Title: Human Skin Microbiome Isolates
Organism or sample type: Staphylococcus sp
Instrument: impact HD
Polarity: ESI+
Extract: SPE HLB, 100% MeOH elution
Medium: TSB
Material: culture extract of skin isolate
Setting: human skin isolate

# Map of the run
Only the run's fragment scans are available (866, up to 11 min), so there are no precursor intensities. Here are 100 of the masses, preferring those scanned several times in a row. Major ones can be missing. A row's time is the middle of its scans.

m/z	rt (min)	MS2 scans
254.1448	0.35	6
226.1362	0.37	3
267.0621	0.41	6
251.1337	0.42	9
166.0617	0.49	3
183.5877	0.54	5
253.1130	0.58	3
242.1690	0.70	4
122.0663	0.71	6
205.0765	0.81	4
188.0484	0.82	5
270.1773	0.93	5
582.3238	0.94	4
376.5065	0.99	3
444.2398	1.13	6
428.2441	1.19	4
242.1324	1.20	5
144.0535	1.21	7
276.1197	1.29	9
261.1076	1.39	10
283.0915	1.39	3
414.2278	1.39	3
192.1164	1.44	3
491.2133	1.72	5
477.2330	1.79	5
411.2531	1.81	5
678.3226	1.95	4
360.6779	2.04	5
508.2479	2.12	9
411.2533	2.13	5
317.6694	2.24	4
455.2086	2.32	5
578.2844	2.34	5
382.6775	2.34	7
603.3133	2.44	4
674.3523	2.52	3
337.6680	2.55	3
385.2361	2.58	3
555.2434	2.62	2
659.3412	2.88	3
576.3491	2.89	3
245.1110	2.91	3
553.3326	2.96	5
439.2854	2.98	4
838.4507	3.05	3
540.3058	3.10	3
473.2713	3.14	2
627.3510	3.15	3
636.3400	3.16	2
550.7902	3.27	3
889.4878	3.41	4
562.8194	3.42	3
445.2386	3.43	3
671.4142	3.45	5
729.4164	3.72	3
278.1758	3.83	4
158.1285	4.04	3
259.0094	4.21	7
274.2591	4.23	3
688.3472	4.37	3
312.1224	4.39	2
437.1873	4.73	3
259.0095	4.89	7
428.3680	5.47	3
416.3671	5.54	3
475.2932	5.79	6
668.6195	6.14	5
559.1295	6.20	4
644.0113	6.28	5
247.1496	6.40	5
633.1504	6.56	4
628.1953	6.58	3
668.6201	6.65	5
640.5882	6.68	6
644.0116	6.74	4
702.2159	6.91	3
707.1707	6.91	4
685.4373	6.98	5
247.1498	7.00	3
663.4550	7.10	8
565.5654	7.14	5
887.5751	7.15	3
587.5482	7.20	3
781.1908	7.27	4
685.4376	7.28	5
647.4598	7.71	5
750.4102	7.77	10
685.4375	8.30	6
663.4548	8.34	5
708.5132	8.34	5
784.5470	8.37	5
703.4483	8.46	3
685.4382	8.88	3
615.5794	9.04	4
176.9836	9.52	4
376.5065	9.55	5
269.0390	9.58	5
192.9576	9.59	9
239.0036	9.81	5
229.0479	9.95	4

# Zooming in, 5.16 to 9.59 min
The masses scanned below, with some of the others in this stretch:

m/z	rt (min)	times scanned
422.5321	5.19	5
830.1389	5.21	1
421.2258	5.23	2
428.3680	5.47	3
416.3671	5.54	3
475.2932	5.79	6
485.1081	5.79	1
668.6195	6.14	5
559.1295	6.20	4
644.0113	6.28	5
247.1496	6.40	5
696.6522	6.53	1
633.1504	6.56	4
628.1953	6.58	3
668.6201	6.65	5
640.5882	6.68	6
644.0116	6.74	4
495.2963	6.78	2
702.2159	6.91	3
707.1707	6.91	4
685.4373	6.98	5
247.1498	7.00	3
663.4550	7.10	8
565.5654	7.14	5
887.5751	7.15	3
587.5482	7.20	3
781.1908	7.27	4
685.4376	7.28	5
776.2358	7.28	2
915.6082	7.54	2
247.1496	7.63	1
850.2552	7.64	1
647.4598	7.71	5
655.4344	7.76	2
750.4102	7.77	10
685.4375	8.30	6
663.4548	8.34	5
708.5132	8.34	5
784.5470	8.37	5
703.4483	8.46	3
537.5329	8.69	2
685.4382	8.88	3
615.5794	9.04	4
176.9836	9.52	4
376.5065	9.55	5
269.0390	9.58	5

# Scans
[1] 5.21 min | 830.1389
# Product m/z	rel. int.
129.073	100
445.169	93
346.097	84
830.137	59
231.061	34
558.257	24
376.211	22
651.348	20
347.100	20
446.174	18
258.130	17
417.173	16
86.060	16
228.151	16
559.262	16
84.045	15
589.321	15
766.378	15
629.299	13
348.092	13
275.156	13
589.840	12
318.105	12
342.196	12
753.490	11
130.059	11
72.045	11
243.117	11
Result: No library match. No confident formula. Small ions: 86.060 C4H8NO+, 72.045 C3H6NO+.

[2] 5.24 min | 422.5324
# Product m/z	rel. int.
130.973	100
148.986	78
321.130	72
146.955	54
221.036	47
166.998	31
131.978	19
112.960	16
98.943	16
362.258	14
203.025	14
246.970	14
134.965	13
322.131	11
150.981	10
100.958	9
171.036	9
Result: Reads as inorganic or metal-containing ion. This scan alone may not settle the call.

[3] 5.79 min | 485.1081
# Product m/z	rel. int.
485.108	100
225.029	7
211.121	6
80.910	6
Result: Reads as siloxane background ion. This scan alone may not settle the call.

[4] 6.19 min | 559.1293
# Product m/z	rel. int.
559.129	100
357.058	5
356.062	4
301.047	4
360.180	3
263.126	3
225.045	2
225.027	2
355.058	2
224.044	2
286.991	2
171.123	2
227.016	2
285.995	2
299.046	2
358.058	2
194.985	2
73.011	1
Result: Ion formula probably C26H25ClN6NaO3S+. This scan alone may not settle the call.
Annotated peaks:
- 73.011: C3H5S+
- 171.123: C7H15N4O+
- 356.062: C18H15ClN3OS+
- 559.129: precursor
Ranked candidates for C26H25ClN6O3S [M+Na]+:
- N#CCCN(C1CCCC1)S(=O)(=O)c1ccc(Nc2ncc3c(n2)-c2ccc(Cl)cc2NC(=O)C3)cc1 0.08
- [C-]#[N+]CCN(C1CCCC1)S(=O)(=O)c1ccc(Nc2ncc3c(n2)-c2ccc(Cl)cc2NC(=O)C3)cc1 0.03
- none of these 0.89

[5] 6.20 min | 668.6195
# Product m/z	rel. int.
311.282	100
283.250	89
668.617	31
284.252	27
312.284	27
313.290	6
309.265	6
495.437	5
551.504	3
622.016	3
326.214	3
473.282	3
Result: Ion formula probably C41H82NO5+. The call may need more than this one scan.

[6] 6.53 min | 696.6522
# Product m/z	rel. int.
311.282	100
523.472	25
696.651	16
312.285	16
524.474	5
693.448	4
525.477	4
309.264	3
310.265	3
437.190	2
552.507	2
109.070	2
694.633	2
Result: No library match. Formula candidates: C43H86NO5+, score 0.59. If right, neutral C43H82O5, [M+NH4]+.

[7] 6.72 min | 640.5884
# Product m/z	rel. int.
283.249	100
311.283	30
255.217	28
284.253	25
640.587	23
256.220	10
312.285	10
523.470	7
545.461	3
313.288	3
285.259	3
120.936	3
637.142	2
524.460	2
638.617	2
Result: Ion formula probably C39H78NO5+.

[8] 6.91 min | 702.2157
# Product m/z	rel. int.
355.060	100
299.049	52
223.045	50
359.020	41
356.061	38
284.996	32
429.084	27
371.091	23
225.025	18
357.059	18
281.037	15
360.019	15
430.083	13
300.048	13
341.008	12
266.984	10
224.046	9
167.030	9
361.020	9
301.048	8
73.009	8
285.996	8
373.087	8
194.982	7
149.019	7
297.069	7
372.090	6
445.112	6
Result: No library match. Formula candidates: C32H36N3O15+, score 0.29.

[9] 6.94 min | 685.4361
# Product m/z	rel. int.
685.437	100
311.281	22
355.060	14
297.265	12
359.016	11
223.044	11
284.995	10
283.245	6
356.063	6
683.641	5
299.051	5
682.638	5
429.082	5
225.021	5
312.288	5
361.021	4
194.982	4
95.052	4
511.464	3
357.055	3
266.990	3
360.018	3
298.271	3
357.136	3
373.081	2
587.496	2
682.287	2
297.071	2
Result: Composition C42H63NaO4P+; not identified further. This ion alone may not settle the call.

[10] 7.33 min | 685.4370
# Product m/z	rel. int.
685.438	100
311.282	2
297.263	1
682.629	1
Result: Ion formula probably C37H67O7P2+. This scan alone may not settle the call.

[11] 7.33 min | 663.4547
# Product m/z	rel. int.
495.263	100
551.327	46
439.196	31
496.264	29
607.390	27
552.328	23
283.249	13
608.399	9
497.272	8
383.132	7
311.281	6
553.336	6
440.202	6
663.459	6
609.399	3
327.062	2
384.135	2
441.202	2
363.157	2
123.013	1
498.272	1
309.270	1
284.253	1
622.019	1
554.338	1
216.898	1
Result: Composition C42H64O4P+; not identified further. This scan alone may not settle the call.

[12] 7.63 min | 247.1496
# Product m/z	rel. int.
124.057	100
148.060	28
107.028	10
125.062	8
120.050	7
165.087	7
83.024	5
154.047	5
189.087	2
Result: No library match. No confident formula.

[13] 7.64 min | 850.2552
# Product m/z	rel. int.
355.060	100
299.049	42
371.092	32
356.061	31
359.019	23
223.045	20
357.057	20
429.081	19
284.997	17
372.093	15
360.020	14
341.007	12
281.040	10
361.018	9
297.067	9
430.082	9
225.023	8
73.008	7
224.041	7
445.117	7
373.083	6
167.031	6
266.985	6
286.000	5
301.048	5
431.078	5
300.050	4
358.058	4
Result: Ion formula probably C42H44NO18+. This ion alone may not settle the call.
Annotated peaks:
- 223.045: C7H11O8+
- 225.023: C6H9O9+
- 360.020: C12H10NO12+
- 361.018: C16H9O10+
- 371.092: C23H15O5+
- 429.081: C21H17O10+

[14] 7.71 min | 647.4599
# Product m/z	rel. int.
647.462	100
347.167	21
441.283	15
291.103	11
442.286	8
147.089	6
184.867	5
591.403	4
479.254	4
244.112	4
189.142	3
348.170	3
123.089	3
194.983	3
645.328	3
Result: Composition C42H64O3P+; not identified further. This scan alone may not settle the call.

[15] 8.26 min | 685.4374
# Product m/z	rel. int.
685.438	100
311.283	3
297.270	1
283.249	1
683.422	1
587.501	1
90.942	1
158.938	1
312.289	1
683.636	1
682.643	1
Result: Composition C42H63NaO4P+; not identified further. This ion alone may not settle the call.

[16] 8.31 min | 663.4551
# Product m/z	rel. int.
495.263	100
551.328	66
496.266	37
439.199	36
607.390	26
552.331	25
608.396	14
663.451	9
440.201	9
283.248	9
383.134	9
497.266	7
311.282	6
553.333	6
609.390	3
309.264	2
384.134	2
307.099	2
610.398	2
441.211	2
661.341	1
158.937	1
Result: Level 2: Tris(2,4-di-tert-butylphenyl)phosphate | C42H63O4P | [M+H]+ | CC(C)(C)c1ccc(OP(=O)(Oc2ccc(C(C)(C)C)cc2C(C)(C)C)Oc2ccc(C(C)(C)C)cc2C(C)(C)C)c(C(C)(C)C)c1.
Annotated peaks:
- 551.328: C34H48O4P+
- 607.390: C38H56O4P+ loss of C4H8
- 663.451: precursor

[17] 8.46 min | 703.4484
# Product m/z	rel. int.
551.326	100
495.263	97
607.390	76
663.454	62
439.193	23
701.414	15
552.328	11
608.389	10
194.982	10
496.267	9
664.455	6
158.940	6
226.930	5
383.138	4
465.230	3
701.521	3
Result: Ion formula probably C42H65NaO5P+.
Annotated peaks:
- 194.982: C6H5NaO4P+
- 495.263: C28H41NaO4P+
- 551.326: C32H49NaO4P+
- 663.454: C42H64O4P+ loss of HNaO

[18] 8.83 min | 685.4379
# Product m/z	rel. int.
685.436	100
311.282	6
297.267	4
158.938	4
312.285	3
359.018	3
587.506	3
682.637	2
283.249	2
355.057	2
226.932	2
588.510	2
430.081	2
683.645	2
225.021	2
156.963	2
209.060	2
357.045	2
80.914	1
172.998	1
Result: Ion formula probably C42H63NaO4P+. This ion alone may not settle the call.

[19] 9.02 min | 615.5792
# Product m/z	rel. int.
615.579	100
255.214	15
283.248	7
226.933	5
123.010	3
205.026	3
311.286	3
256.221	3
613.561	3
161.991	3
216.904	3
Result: Reads as inorganic or metal-containing ion. This scan alone may not settle the call.

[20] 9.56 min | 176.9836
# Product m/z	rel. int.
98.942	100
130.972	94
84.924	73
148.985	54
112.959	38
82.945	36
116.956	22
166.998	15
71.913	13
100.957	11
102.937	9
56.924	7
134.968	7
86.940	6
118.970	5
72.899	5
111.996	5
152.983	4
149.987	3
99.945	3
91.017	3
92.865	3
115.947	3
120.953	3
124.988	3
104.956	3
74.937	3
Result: Reads as inorganic or metal-containing ion.

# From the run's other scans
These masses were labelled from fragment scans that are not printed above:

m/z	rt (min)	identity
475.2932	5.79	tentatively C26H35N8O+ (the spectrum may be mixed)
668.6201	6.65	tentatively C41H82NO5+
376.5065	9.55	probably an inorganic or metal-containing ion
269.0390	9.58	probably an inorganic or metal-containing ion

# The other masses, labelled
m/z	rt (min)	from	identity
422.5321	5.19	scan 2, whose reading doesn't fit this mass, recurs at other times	no label (perhaps background, or a peak's tail)
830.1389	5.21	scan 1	no label
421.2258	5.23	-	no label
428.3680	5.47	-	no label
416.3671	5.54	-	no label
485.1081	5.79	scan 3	probably a siloxane background ion
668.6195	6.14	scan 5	tentatively C41H82NO5+
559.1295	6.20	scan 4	tentatively C26H25ClN6NaO3S+
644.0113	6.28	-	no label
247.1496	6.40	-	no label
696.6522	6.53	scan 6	no label
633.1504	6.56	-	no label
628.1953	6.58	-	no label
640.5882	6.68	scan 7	tentatively C39H78NO5+
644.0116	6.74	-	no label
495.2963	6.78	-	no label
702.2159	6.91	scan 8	no label
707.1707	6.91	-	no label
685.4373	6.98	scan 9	probably C42H63NaO4P+
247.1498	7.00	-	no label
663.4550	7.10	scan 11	probably C42H64O4P+
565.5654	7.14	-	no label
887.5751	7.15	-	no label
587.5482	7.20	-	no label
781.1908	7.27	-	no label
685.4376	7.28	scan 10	tentatively C37H67O7P2+
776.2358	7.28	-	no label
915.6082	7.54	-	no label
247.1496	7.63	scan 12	no label
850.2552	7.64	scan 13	tentatively C42H44NO18+
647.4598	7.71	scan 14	probably C42H64O3P+
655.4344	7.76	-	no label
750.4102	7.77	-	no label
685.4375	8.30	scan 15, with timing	probably [M+Na]+ of the molecule that gives 663.4548 (putatively Tris(2,4-di-tert-butylphenyl)phosphate), usually a lab contaminant
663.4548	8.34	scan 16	putatively Tris(2,4-di-tert-butylphenyl)phosphate, C42H63O4P [M+H]+, usually a lab contaminant
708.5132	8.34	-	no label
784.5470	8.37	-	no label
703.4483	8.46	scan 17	tentatively C42H65NaO5P+
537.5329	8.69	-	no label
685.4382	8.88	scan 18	tentatively C42H63NaO4P+
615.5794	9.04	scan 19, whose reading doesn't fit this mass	no label
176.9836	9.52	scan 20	probably an inorganic or metal-containing ion

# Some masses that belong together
- At 8.34 min, 2 masses probably come from one molecule, putatively Tris(2,4-di-tert-butylphenyl)phosphate (C42H63O4P), usually a lab contaminant: 663.4548 [M+H]+ and 685.4375 [M+Na]+.